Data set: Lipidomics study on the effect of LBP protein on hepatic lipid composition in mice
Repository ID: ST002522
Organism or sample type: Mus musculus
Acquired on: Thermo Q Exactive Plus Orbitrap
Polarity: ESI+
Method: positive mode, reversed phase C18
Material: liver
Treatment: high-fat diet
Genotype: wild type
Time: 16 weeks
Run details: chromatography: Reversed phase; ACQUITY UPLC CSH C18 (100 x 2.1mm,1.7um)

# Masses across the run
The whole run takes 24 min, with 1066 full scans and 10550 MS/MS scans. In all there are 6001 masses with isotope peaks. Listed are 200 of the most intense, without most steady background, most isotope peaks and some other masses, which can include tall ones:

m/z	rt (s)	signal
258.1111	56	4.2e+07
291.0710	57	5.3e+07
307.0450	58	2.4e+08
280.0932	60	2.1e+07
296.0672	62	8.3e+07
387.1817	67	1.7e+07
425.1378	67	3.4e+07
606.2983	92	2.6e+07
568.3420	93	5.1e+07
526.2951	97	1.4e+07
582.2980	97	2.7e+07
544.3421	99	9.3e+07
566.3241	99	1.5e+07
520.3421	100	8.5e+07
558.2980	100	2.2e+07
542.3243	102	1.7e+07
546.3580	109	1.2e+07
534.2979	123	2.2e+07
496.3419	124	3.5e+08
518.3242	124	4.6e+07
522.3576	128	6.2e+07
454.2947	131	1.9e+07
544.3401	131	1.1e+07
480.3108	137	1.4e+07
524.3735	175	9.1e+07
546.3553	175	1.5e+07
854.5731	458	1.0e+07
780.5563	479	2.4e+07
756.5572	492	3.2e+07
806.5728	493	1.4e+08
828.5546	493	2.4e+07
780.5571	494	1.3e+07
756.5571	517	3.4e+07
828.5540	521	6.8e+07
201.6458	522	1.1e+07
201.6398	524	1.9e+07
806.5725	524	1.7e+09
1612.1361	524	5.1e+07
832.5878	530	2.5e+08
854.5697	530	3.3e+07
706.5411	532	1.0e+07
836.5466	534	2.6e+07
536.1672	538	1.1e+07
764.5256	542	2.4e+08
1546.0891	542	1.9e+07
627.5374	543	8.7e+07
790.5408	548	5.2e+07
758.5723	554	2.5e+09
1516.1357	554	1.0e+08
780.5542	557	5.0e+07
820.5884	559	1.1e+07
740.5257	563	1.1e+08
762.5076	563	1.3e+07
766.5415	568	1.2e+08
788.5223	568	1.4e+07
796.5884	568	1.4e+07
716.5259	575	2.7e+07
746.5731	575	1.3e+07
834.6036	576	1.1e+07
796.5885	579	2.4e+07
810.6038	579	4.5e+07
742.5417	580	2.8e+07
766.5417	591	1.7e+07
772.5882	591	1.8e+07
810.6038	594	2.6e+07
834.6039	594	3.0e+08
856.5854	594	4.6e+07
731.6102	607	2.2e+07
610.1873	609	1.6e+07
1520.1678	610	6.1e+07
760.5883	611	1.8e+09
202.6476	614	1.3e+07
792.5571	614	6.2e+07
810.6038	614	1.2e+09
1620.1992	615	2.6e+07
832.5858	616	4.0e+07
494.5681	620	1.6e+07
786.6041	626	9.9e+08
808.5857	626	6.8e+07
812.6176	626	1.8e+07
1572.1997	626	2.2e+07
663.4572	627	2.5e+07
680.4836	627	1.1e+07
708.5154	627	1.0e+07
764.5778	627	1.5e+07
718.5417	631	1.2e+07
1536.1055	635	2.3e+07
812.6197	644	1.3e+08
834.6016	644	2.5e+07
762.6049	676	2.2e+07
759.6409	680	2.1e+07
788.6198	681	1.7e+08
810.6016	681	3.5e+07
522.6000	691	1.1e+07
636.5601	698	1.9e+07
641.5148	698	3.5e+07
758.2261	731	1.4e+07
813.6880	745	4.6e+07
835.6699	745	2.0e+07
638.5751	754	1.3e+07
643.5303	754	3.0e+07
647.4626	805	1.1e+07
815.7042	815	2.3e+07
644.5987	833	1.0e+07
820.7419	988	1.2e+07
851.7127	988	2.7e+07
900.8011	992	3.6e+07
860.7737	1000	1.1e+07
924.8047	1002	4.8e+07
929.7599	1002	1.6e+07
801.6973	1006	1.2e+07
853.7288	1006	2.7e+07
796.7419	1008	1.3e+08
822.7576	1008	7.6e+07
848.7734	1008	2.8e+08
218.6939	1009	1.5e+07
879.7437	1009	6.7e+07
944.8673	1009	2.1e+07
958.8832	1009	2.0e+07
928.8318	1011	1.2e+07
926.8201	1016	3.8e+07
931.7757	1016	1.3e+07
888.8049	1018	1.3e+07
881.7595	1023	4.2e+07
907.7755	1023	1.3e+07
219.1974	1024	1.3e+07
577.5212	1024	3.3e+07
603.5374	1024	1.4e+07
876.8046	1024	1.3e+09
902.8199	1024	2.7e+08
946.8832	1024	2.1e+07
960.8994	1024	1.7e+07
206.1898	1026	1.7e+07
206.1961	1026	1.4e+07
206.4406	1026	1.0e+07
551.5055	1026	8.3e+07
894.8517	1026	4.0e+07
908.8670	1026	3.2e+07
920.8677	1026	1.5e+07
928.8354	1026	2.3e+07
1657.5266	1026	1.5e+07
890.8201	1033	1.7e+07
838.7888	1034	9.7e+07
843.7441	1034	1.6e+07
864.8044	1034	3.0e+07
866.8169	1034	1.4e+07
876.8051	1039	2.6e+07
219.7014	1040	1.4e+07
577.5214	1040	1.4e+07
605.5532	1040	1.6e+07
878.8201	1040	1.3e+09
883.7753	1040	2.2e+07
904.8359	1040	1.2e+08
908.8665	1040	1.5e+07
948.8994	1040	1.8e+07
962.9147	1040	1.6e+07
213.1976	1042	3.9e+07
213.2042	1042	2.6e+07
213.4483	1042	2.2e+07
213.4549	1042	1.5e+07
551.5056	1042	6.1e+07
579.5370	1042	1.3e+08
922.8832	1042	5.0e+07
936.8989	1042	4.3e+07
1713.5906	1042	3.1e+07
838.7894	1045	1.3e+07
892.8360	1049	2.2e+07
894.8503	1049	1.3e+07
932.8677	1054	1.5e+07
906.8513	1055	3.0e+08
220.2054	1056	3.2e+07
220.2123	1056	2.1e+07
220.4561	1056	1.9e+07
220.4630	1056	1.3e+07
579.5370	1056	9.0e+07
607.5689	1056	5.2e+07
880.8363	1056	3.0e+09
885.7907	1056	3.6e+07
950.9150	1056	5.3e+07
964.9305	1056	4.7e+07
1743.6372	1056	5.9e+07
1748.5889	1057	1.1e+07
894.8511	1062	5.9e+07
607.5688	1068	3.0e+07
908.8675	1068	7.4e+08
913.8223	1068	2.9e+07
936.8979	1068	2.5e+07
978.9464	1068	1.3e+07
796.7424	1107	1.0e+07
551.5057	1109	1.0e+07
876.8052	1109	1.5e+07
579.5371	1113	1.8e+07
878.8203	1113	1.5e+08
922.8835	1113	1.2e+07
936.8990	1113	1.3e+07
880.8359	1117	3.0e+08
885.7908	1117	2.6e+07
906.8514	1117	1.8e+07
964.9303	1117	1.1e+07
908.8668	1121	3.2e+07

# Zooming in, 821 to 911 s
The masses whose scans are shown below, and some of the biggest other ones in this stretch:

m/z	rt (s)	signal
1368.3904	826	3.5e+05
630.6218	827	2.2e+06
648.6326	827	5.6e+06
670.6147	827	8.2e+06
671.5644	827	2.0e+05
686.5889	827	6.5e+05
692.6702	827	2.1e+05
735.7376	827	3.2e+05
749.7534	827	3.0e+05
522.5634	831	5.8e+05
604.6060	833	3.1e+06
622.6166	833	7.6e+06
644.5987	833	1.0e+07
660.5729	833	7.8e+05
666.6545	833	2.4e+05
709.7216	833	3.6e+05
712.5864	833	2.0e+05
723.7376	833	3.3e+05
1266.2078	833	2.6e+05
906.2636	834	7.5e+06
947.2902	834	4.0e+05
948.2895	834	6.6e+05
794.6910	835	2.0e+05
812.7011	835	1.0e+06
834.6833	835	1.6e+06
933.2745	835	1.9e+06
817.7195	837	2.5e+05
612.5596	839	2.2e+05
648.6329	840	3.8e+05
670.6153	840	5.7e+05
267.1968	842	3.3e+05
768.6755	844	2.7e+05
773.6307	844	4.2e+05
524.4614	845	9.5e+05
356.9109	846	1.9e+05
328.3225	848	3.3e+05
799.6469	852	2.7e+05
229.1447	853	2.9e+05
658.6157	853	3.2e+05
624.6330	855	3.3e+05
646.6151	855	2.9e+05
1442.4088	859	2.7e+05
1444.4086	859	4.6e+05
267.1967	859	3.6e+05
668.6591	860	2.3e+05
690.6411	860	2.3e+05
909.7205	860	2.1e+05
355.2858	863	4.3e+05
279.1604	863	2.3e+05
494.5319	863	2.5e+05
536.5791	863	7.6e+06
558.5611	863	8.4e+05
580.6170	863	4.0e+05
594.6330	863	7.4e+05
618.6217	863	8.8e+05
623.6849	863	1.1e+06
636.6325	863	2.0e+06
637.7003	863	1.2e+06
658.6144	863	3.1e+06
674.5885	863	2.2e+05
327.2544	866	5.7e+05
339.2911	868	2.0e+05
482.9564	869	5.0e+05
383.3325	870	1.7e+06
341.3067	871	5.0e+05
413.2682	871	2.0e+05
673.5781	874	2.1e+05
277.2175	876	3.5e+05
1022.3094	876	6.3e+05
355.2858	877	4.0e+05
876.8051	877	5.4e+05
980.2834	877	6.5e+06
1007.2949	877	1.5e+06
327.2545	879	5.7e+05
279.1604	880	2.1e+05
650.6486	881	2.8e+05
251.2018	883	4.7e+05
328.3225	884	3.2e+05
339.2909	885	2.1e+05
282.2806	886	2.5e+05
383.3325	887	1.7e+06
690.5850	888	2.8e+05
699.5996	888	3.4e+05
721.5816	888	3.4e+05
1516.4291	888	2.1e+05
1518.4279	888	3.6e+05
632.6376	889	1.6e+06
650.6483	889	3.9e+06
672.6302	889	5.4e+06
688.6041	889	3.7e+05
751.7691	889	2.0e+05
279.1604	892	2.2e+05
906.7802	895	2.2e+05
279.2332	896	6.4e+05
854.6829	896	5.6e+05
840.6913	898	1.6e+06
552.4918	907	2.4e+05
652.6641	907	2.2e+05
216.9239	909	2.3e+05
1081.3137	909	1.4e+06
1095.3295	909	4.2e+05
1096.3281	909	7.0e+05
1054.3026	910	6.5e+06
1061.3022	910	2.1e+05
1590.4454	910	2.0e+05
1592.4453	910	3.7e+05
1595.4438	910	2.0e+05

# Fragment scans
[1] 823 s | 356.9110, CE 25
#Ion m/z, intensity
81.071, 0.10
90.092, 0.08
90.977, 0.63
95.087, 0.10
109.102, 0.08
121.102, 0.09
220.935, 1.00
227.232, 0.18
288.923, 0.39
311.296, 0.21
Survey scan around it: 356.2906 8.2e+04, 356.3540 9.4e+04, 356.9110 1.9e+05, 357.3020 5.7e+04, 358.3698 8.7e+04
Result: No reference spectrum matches. No formula scored well. Low-mass fragments fit 121.102 C9H13+, 109.102 C8H13+, 90.092 C4H12NO+, 81.071 C6H9+.

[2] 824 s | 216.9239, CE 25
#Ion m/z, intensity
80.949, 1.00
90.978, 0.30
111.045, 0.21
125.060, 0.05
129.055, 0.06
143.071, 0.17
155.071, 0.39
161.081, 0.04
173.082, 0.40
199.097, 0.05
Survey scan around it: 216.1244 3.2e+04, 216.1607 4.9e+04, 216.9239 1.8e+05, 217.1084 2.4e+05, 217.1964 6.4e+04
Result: Reads as salt cluster ion (C2H2O4ClNa4+). The spectrum may be mixed.

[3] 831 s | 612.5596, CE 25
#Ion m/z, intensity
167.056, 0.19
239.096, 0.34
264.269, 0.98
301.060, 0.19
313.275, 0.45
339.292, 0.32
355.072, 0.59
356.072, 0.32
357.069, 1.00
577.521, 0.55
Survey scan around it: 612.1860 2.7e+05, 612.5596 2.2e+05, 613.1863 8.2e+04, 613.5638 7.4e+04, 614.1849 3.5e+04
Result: The ion is C37H74NO5+. The spectrum may be mixed.

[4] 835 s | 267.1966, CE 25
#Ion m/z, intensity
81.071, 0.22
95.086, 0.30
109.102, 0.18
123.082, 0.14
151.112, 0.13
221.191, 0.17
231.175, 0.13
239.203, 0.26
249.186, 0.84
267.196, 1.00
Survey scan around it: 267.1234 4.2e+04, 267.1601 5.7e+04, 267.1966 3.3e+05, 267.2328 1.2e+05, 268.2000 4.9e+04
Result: The ion is C16H27O3+.
Peak assignments: m/z 267.196 C16H27O3+ precursor; m/z 239.203 C15H27O2+; m/z 231.175 C16H23O+; m/z 221.191 C15H25O+; m/z 151.112 C10H15O+; m/z 123.082 C8H11O+; m/z 109.102 C8H13+; m/z 95.086 C7H11+; m/z 81.071 C6H9+

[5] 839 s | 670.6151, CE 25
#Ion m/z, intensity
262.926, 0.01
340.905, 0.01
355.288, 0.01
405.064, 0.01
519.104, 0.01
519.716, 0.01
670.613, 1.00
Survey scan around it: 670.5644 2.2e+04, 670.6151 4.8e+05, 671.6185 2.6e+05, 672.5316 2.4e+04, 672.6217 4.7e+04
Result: The ion is C42H81NNaO3+. This ion alone may not settle the call.

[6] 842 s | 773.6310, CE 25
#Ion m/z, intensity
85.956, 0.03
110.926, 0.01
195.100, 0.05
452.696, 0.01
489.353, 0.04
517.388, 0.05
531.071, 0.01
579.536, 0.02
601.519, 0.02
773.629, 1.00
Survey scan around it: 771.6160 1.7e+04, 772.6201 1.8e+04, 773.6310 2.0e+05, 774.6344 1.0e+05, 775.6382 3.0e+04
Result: The ion is C46H86NaO7+. This ion alone may not settle the call.

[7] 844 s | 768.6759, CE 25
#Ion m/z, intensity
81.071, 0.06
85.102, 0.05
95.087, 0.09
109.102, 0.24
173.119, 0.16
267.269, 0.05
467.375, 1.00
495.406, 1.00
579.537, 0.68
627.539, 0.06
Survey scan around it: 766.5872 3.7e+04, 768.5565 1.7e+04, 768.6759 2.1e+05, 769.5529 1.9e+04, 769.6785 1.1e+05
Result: Ion formula probably C46H90NO7+.
Peak assignments: m/z 495.406 C30H55O5+; m/z 467.375 C28H51O5+; m/z 267.269 C18H35O+; m/z 173.119 C9H17O3+; m/z 109.102 C8H13+; m/z 95.087 C7H11+; m/z 85.102 C6H13+; m/z 81.071 C6H9+

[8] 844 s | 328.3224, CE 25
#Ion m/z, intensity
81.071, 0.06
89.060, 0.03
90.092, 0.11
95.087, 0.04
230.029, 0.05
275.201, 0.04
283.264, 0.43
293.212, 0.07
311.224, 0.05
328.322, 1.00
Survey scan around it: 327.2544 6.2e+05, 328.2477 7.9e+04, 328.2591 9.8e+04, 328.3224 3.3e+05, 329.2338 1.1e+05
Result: The ion is C20H42NO2+.

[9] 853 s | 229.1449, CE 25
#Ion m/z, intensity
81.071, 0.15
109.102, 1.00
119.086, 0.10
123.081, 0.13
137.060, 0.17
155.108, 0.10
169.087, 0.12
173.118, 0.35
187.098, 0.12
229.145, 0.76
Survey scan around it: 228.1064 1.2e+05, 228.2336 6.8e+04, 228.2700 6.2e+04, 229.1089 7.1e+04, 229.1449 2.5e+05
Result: C12H21O4+; most likely C12H20O4 as [M+H]+. No structure assigned.
Peak assignments: m/z 229.145 C12H21O4+ precursor; m/z 187.098 C9H15O4+; m/z 173.118 C9H17O3+; m/z 169.087 C9H13O3+; m/z 155.108 C9H15O2+; m/z 123.081 C8H11O+; m/z 119.086 C9H11+; m/z 109.102 C8H13+; m/z 81.071 C6H9+

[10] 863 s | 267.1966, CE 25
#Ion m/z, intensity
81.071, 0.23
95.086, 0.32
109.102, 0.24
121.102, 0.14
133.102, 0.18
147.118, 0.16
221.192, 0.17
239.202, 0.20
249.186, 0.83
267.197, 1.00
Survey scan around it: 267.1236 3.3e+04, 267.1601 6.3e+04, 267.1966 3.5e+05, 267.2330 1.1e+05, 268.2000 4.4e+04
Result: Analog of FA 18:2;O; mass difference -30.0470, -C2H6. (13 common, 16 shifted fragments) That gives C16H26O3 ([M+H]+). The link is tentative.
Peak assignments: m/z 267.197 C16H27O3+ precursor; m/z 249.186 C16H25O2+; m/z 221.192 C15H25O+; m/z 147.118 C11H15+; m/z 133.102 C10H13+; m/z 121.102 C9H13+; m/z 109.102 C8H13+; m/z 95.086 C7H11+; m/z 81.071 C6H9+

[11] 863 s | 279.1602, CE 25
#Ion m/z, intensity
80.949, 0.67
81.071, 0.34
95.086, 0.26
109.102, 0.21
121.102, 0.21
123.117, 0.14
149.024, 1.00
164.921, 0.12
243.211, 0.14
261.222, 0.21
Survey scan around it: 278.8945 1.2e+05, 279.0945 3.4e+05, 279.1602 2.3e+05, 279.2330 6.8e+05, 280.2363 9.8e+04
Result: The ion is C16H23O4+.
Peak assignments: m/z 149.024 C8H5O3+; m/z 123.117 C9H15+; m/z 121.102 C9H13+; m/z 109.102 C8H13+; m/z 95.086 C7H11+; m/z 81.071 C6H9+

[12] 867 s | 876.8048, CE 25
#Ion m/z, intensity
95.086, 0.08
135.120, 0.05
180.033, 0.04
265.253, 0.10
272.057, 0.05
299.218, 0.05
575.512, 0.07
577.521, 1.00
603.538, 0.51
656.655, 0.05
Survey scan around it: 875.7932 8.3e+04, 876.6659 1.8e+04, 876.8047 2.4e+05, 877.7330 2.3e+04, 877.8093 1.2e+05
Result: Level 3: TG 52:2 | C55H102O6 | [M+NH4]+.
Peak assignments: m/z 603.538 C39H71O4+; m/z 95.086 C7H11+

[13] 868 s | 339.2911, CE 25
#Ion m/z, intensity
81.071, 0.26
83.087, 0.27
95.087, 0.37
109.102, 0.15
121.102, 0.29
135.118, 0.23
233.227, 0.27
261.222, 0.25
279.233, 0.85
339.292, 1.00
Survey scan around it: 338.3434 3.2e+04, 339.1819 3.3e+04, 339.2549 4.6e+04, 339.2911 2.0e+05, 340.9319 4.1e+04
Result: The ion is C21H39O3+. May be an in-source fragment.
Peak assignments: m/z 339.292 C21H39O3+ precursor; m/z 279.233 C18H31O2+; m/z 261.222 C18H29O+; m/z 135.118 C10H15+; m/z 121.102 C9H13+; m/z 109.102 C8H13+; m/z 95.087 C7H11+; m/z 83.087 C6H11+; m/z 81.071 C6H9+

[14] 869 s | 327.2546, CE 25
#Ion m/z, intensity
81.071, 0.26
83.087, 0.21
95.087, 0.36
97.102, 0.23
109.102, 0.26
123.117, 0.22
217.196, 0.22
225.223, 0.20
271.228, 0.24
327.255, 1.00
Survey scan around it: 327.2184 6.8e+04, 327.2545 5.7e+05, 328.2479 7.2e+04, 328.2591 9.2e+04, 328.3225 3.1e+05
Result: The ion is C19H35O4+.
Peak assignments: m/z 327.255 C19H35O4+ precursor; m/z 271.228 C16H31O3+; m/z 225.223 C15H29O+; m/z 217.196 C16H25+; m/z 123.117 C9H15+; m/z 109.102 C8H13+; m/z 97.102 C7H13+; m/z 95.087 C7H11+; m/z 83.087 C6H11+; m/z 81.071 C6H9+

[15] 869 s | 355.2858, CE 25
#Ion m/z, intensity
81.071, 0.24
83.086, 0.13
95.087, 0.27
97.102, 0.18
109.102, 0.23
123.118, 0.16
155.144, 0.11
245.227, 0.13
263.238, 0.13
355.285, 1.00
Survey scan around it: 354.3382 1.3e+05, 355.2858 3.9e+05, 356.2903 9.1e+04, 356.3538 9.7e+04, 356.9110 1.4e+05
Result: The ion is C21H39O4+. May be an in-source fragment.
Peak assignments: m/z 355.285 C21H39O4+ precursor; m/z 263.238 C18H31O+; m/z 245.227 C18H29+; m/z 155.144 C10H19O+; m/z 123.118 C9H15+; m/z 109.102 C8H13+; m/z 97.102 C7H13+; m/z 95.087 C7H11+; m/z 83.086 C6H11+; m/z 81.071 C6H9+

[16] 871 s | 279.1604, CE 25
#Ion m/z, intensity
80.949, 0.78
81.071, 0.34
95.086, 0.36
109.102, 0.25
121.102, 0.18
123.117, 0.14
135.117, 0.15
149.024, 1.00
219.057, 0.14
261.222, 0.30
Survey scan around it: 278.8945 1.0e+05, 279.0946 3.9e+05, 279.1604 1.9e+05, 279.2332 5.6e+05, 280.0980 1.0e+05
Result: The ion is C16H23O4+.
Peak assignments: m/z 149.024 C8H5O3+; m/z 135.117 C10H15+; m/z 123.117 C9H15+; m/z 121.102 C9H13+; m/z 109.102 C8H13+; m/z 95.086 C7H11+; m/z 81.071 C6H9+

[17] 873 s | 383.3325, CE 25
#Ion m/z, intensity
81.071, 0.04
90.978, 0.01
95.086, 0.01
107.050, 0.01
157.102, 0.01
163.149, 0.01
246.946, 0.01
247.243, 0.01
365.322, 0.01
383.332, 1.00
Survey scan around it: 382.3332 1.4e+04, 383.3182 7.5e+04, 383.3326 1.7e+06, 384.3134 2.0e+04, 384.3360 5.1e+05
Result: The ion is C27H43O+.
Peak assignments: m/z 383.332 C27H43O+ precursor; m/z 247.243 C18H31+; m/z 163.149 C12H19+; m/z 157.102 C12H13+; m/z 107.050 C7H7O+; m/z 95.086 C7H11+; m/z 81.071 C6H9+

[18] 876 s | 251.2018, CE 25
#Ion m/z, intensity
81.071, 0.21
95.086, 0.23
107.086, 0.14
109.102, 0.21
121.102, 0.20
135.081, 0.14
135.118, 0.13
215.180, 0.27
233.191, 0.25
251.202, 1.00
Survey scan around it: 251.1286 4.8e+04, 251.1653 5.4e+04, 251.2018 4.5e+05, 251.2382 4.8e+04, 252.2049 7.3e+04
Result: The ion is C16H27O2+.
Peak assignments: m/z 251.202 C16H27O2+ precursor; m/z 215.180 C16H23+; m/z 135.118 C10H15+; m/z 135.081 C9H11O+; m/z 121.102 C9H13+; m/z 109.102 C8H13+; m/z 107.086 C8H11+; m/z 95.086 C7H11+; m/z 81.071 C6H9+

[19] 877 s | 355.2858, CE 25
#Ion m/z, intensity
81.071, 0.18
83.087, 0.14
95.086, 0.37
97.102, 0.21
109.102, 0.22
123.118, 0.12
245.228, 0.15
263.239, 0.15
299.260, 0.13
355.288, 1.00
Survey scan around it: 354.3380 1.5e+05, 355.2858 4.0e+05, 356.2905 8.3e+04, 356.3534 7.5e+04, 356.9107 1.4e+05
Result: The ion is C21H39O4+. May be an in-source fragment.
Peak assignments: m/z 355.288 C21H39O4+ precursor; m/z 299.260 C18H35O3+; m/z 263.239 C18H31O+; m/z 245.228 C18H29+; m/z 123.118 C9H15+; m/z 109.102 C8H13+; m/z 97.102 C7H13+; m/z 95.086 C7H11+; m/z 83.087 C6H11+; m/z 81.071 C6H9+

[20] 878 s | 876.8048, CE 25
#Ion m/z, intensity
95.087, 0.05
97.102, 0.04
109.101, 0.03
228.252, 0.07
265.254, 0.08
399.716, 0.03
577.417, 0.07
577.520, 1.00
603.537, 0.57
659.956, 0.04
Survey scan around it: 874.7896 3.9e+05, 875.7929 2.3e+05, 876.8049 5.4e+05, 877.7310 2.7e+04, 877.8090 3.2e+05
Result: [M+NH4]+ of TG 52:2, C55H102O6 (rule-based lipid annotation).
Peak assignments: m/z 95.087 C7H11+

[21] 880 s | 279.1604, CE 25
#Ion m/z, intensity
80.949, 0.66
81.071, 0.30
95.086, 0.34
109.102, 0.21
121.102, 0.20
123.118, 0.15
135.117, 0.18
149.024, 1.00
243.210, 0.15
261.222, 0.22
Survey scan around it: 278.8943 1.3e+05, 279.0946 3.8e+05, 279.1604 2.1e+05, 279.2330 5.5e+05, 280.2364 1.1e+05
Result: The ion is C16H23O4+.
Peak assignments: m/z 149.024 C8H5O3+; m/z 135.117 C10H15+; m/z 123.118 C9H15+; m/z 121.102 C9H13+; m/z 109.102 C8H13+; m/z 95.086 C7H11+; m/z 81.071 C6H9+

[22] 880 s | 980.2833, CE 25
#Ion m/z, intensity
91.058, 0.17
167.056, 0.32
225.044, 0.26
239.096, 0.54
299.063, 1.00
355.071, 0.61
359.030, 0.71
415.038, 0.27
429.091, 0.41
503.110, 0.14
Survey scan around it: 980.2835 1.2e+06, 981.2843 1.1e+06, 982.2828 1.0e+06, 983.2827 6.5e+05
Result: Reads as siloxane background ion.

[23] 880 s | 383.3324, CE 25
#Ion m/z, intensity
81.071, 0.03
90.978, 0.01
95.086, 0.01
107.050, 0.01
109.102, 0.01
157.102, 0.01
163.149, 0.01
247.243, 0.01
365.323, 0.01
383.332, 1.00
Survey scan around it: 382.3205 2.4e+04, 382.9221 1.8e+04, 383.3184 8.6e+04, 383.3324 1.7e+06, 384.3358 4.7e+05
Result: The ion is C27H43O+. Likely class: Steroids and steroid derivatives.
Peak assignments: m/z 383.332 C27H43O+ precursor; m/z 365.323 C27H41+; m/z 247.243 C18H31+; m/z 163.149 C12H19+; m/z 157.102 C12H13+; m/z 109.102 C8H13+; m/z 107.050 C7H7O+; m/z 95.086 C7H11+; m/z 81.071 C6H9+

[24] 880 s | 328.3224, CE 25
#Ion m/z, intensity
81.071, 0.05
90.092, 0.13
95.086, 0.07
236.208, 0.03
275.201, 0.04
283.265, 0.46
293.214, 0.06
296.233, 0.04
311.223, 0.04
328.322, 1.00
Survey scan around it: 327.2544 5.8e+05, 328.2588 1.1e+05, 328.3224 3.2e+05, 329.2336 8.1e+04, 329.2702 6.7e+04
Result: The ion is C20H42NO2+.
Candidates for C20H41NO2 [M+H]+, with the chance of each: 2-(dimethylamino)ethyl hexadecanoate, CCCCCCCCCCCCCCCC(=O)OCCN(C)C, p=0.25; 1-(dimethylamino)ethyl hexadecanoate, CCCCCCCCCCCCCCCC(=O)OC(C)N(C)C, p=0.07; N-ethyl-N-(2-hydroxyethyl)hexadecanamide, CCCCCCCCCCCCCCCC(=O)N(CC)CCO, p=0.06; other, p=0.62
Peak assignments: m/z 328.322 C20H42NO2+ precursor; m/z 283.265 C18H35O2+; m/z 95.086 C7H11+; m/z 90.092 C4H12NO+; m/z 81.071 C6H9+

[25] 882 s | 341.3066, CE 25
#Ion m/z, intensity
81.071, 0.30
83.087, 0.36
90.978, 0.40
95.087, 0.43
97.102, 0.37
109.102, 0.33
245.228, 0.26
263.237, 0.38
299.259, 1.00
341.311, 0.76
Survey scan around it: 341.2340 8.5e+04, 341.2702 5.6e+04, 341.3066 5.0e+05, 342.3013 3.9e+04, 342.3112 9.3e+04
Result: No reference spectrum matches. No formula scored well. Low-mass fragments fit 109.102 C8H13+, 97.102 C7H13+, 95.087 C7H11+, 83.087 C6H11+, 81.071 C6H9+.

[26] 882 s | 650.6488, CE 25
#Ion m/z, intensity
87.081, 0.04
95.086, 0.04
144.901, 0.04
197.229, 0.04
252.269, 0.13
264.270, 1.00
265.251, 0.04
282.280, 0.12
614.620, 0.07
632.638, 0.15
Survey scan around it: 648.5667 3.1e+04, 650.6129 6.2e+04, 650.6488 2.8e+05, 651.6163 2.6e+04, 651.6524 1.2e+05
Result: Fragments are those of a ceramide. Mass fits Cer 18:1;O2/24:0, C42H83NO3, as [M+H]+. Double-bond positions are not determined.
Peak assignments: m/z 632.638 C42H82NO2+; m/z 87.081 C5H11O+

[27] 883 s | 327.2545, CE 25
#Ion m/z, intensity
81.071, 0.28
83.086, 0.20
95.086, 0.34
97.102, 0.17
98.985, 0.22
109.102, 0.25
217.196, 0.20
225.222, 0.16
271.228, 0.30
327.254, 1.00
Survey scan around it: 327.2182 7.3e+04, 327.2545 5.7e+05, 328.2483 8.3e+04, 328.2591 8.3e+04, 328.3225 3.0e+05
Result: The ion is C19H35O4+.
Peak assignments: m/z 327.254 C19H35O4+ precursor; m/z 271.228 C16H31O3+; m/z 109.102 C8H13+; m/z 97.102 C7H13+; m/z 95.086 C7H11+; m/z 83.086 C6H11+; m/z 81.071 C6H9+

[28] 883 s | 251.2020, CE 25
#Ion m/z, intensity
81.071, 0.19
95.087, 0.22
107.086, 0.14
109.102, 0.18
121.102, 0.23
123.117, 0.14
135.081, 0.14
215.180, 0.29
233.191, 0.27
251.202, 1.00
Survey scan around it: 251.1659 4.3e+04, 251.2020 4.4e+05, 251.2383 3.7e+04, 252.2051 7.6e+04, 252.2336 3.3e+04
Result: The ion is C16H27O2+.
Peak assignments: m/z 251.202 C16H27O2+ precursor; m/z 233.191 C16H25O+; m/z 215.180 C16H23+; m/z 135.081 C9H11O+; m/z 123.117 C9H15+; m/z 121.102 C9H13+; m/z 109.102 C8H13+; m/z 107.086 C8H11+; m/z 95.087 C7H11+; m/z 81.071 C6H9+

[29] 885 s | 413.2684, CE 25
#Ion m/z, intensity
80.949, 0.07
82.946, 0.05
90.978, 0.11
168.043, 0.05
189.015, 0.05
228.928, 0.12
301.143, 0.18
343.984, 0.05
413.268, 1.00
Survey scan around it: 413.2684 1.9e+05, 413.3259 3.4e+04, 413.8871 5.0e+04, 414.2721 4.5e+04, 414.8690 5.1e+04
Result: [M+Na]+ of C24H38O4; a weak lead is Dioctyl Phthalate, CCCCCCCCOC(=O)c1ccccc1C(=O)OCCCCCCCC or something close to it.

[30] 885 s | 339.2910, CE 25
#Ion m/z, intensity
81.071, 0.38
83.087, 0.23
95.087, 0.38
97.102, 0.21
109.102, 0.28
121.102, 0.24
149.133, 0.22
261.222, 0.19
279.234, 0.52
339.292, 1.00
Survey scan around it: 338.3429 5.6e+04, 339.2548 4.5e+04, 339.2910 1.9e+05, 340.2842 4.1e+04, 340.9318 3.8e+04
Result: The ion is C21H39O3+. May be an in-source fragment.
Peak assignments: m/z 339.292 C21H39O3+ precursor; m/z 279.234 C18H31O2+; m/z 149.133 C11H17+; m/z 121.102 C9H13+; m/z 109.102 C8H13+; m/z 97.102 C7H13+; m/z 95.087 C7H11+; m/z 83.087 C6H11+; m/z 81.071 C6H9+

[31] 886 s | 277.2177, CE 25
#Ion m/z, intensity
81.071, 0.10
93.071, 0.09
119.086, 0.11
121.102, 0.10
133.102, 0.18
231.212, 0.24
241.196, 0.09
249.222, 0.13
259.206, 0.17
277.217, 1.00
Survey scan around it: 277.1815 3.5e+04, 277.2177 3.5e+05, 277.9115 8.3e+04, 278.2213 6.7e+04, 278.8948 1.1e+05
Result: The ion is C18H29O2+.
Peak assignments: m/z 277.217 C18H29O2+ precursor; m/z 249.222 C17H29O+; m/z 231.212 C17H27+; m/z 133.102 C10H13+; m/z 121.102 C9H13+; m/z 119.086 C9H11+; m/z 93.071 C7H9+; m/z 81.071 C6H9+

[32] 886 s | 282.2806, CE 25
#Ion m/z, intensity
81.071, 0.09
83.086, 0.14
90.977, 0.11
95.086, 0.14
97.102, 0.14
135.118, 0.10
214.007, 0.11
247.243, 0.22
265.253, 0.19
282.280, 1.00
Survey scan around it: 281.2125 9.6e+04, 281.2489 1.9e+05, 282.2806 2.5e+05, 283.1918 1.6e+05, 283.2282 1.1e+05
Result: The ion is C18H36NO+.
Peak assignments: m/z 282.280 C18H36NO+ precursor; m/z 135.118 C10H15+; m/z 97.102 C7H13+; m/z 95.086 C7H11+; m/z 83.086 C6H11+; m/z 81.071 C6H9+

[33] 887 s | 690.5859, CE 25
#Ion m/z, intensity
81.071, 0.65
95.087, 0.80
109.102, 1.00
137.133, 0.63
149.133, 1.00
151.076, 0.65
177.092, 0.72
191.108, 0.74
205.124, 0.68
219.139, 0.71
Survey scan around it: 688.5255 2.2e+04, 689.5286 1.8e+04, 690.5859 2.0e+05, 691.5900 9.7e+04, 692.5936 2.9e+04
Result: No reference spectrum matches. Candidate ion formulas, none certain: C46H76NO3+, score 0.67. Top candidate: [M+NH4]+ of C46H72O3. Assuming C46H76NO3+: assigned ions: 219.139 C14H19O2+, 205.124 C13H17O2+, 191.108 C12H15O2+, 177.092 C11H13O2+, 151.076 C9H11O2+, 149.133 C11H17+, 137.133 C10H17+, 109.102 C8H13+, 95.087 C7H11+, 81.071 C6H9+.

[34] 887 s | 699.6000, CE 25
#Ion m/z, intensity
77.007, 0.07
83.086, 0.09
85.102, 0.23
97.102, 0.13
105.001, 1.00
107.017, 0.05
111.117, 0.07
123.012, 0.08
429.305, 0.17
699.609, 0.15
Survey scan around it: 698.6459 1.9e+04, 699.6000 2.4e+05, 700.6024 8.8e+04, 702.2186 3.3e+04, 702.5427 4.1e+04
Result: Ion formula probably C42H83O5S+.
Candidates for C42H82O5S [M+H]+, with the chance of each: octadecyl 3-(3-octadecoxy-3-oxopropyl)sulfinylpropanoate, CCCCCCCCCCCCCCCCCCOC(=O)CCS(=O)CCC(=O)OCCCCCCCCCCCCCCCCCC, p=0.23; CC(C)CCCCCCCCCCCCCCCOC(=O)CC[S+]([O-])CCC(=O)OCCCCCCCCCCCCCCCC(C)C (in silico), p=0.03; other, p=0.74
Peak assignments: m/z 699.609 C42H83O5S+ precursor; m/z 123.012 C3H7O3S+; m/z 111.117 C8H15+; m/z 107.017 C3H7O2S+; m/z 105.001 C3H5O2S+; m/z 97.102 C7H13+; m/z 85.102 C6H13+; m/z 83.086 C6H11+; m/z 77.007 C2H5OS+

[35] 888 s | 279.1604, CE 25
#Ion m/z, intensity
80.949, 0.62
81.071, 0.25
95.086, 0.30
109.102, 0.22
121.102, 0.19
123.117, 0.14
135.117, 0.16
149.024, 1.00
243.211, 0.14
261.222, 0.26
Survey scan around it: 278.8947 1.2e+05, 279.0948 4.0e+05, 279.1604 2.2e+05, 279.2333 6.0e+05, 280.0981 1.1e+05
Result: The ion is C16H23O4+.
Peak assignments: m/z 149.024 C8H5O3+; m/z 135.117 C10H15+; m/z 123.117 C9H15+; m/z 121.102 C9H13+; m/z 109.102 C8H13+; m/z 95.086 C7H11+; m/z 81.071 C6H9+

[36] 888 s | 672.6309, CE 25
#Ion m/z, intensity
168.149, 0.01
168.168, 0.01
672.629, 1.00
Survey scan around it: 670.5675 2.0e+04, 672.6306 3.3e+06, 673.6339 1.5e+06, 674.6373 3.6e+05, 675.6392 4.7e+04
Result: The ion is C42H83NNaO3+. This ion alone may not settle the call.

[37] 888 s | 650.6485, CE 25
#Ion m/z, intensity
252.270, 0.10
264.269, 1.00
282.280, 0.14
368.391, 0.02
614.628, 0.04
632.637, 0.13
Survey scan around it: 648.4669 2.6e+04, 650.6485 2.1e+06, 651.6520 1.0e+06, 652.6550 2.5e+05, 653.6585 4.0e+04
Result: Appears at about the same time as scan 36, and the two masses fit one molecule, C42H83NO3, as [M+Na]+ there and [M+H]+ here. Level 3: Cer 18:1;O2/24:0 | C42H83NO3 | [M+H]+.
Peak assignments: m/z 632.637 C42H82NO2+; m/z 614.628 C42H80NO+

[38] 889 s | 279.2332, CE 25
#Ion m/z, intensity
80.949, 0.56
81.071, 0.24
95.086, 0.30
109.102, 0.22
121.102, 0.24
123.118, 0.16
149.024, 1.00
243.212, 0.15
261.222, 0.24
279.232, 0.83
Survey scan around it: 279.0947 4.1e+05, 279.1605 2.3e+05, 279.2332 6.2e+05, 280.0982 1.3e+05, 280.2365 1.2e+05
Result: The ion is C18H31O2+. The spectrum may be mixed.

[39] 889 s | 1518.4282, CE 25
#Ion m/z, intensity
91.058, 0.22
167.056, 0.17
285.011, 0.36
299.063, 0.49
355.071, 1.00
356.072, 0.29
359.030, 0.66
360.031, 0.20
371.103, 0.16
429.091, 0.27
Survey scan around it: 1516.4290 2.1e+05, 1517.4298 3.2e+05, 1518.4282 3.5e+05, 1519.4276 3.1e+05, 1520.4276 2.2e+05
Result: Reads as siloxane background ion.

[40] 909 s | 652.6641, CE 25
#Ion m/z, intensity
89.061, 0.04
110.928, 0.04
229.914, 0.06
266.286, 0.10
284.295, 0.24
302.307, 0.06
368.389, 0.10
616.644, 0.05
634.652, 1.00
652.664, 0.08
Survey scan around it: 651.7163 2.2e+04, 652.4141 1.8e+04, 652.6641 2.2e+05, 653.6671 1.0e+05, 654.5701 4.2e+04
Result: Probably Cer 42:0;O2, C42H85NO3, as [M+H]+.

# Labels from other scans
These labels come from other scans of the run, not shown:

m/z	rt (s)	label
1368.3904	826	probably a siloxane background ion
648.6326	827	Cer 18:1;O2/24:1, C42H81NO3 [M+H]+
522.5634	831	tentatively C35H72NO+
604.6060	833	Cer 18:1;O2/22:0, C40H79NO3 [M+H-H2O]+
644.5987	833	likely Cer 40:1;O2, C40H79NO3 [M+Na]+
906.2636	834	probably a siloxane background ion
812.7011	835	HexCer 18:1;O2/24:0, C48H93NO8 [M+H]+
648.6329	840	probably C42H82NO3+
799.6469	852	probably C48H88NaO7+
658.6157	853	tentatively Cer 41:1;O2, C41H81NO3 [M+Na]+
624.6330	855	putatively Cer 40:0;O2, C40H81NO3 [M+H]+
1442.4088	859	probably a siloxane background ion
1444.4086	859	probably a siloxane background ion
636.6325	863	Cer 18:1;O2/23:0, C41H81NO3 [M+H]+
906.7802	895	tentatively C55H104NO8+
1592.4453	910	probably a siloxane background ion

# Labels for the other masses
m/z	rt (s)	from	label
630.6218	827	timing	probably [M+H-H2O]+ of the molecule that gives 648.6326 (Cer 18:1;O2/24:1)
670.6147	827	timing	probably [M+Na]+ of the molecule that gives 648.6326 (Cer 18:1;O2/24:1)
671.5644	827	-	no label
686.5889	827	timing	probably [M+K]+ of the molecule that gives 648.6326 (Cer 18:1;O2/24:1)
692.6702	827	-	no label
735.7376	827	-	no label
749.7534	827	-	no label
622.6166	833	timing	probably [M+H]+ of the molecule that gives 644.5987 (likely Cer 40:1;O2)
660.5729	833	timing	probably [M+K]+ of the molecule that gives 644.5987 (likely Cer 40:1;O2)
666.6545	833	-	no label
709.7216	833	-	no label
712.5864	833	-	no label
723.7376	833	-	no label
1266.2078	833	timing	probably [2M+Na]+ of the molecule that gives 644.5987 (likely Cer 40:1;O2)
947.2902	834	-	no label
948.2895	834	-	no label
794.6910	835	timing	probably [M+H-H2O]+ of the molecule that gives 812.7011 (HexCer 18:1;O2/24:0)
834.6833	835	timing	probably [M+Na]+ of the molecule that gives 812.7011 (HexCer 18:1;O2/24:0)
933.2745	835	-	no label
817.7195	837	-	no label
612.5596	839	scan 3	probably C37H74NO5+ (the spectrum may be mixed)
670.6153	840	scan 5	probably C42H81NNaO3+
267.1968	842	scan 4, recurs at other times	C16H27O3+ (perhaps background, or a peak's tail)
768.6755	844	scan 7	tentatively C46H90NO7+
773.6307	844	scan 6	probably C46H86NaO7+
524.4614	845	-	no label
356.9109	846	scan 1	no label
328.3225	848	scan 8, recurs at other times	probably C20H42NO2+ (perhaps background, or a peak's tail)
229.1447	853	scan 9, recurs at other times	probably C12H20O4 [M+H]+ (perhaps background, or a peak's tail)
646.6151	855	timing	probably [M+Na]+ of the molecule that gives 624.6330 (putatively Cer 40:0;O2)
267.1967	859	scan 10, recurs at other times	probably C16H26O3 [M+H]+ (perhaps background, or a peak's tail)
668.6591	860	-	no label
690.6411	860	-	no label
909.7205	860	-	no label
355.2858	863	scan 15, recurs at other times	C21H39O4+ (perhaps background, or a peak's tail)
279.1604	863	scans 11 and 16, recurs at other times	C16H23O4+ (perhaps background, or a peak's tail)
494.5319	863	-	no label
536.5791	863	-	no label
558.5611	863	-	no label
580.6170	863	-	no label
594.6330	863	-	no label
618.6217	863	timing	probably [M+H-H2O]+ of the molecule that gives 636.6325 (Cer 18:1;O2/23:0)
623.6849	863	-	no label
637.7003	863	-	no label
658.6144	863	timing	probably [M+Na]+ of the molecule that gives 636.6325 (Cer 18:1;O2/23:0)
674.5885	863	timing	probably [M+K]+ of the molecule that gives 636.6325 (Cer 18:1;O2/23:0)
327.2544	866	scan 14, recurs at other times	C19H35O4+ (perhaps background, or a peak's tail)
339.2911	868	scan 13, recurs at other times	C21H39O3+ (perhaps background, or a peak's tail)
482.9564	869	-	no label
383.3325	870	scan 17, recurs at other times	C27H43O+ (perhaps background, or a peak's tail)
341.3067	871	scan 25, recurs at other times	no label (perhaps background, or a peak's tail)
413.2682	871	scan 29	tentatively Dioctyl Phthalate or an isomer, C24H38O4 [M+Na]+, usually a lab contaminant
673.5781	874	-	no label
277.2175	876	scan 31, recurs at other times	C18H29O2+ (perhaps background, or a peak's tail)
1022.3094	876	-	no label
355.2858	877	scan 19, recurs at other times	C21H39O4+ (perhaps background, or a peak's tail)
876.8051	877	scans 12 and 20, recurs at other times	TG 52:2, C55H102O6 [M+NH4]+ (perhaps background, or a peak's tail)
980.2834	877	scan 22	probably a siloxane background ion
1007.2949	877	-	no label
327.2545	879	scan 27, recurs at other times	C19H35O4+ (perhaps background, or a peak's tail)
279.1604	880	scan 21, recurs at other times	C16H23O4+ (perhaps background, or a peak's tail)
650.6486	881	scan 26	Cer 18:1;O2/24:0, C42H83NO3 [M+H]+
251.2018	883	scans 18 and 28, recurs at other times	C16H27O2+ (perhaps background, or a peak's tail)
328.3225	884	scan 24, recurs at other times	C20H42NO2+ (perhaps background, or a peak's tail)
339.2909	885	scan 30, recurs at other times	C21H39O3+ (perhaps background, or a peak's tail)
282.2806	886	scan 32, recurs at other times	C18H36NO+ (perhaps background, or a peak's tail)
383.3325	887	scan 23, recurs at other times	C27H43O+ (perhaps background, or a peak's tail)
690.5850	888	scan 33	no label
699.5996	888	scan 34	tentatively C42H83O5S+
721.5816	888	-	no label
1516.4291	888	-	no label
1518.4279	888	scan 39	probably a siloxane background ion
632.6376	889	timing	probably [M+H-H2O]+ of the molecule that gives 650.6483 (Cer 18:1;O2/24:0)
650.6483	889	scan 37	Cer 18:1;O2/24:0, C42H83NO3 [M+H]+
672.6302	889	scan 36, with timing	probably [M+Na]+ of the molecule that gives 650.6483 (Cer 18:1;O2/24:0)
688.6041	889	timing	probably [M+K]+ of the molecule that gives 650.6483 (Cer 18:1;O2/24:0)
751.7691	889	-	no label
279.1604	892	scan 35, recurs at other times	C16H23O4+ (perhaps background, or a peak's tail)
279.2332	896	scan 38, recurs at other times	probably C18H31O2+ (the spectrum may be mixed) (perhaps background, or a peak's tail)
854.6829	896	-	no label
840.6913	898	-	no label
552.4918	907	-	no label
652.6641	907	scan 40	likely Cer 42:0;O2, C42H85NO3 [M+H]+
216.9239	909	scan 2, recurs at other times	probably a salt cluster ion (perhaps background, or a peak's tail)
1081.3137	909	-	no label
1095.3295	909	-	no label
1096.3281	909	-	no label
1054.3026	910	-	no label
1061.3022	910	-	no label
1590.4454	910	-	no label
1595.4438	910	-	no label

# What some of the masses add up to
- At 827 s, 4 masses probably come from one molecule, Cer 18:1;O2/24:1 (C42H81NO3): 648.6326 [M+H]+, 670.6147 [M+Na]+, 686.5889 [M+K]+ and 630.6218 [M+H-H2O]+.
- At 833 s, 4 masses probably come from one molecule, likely Cer 40:1;O2 (C40H79NO3): 644.5987 [M+Na]+, 622.6166 [M+H]+, 660.5729 [M+K]+ and 1266.2078 [2M+Na]+.
- At 835 s, 3 masses probably come from one molecule, HexCer 18:1;O2/24:0 (C48H93NO8): 812.7011 [M+H]+, 834.6833 [M+Na]+ and 794.6910 [M+H-H2O]+.
- At 855 s, 2 masses probably come from one molecule, putatively Cer 40:0;O2 (C40H81NO3): 624.6330 [M+H]+ and 646.6151 [M+Na]+.
- At 863 s, 4 masses probably come from one molecule, Cer 18:1;O2/23:0 (C41H81NO3): 636.6325 [M+H]+, 658.6144 [M+Na]+, 674.5885 [M+K]+ and 618.6217 [M+H-H2O]+.
- At 889 s, 4 masses probably come from one molecule, Cer 18:1;O2/24:0 (C42H83NO3): 650.6483 [M+H]+, 672.6302 [M+Na]+, 688.6041 [M+K]+ and 632.6376 [M+H-H2O]+.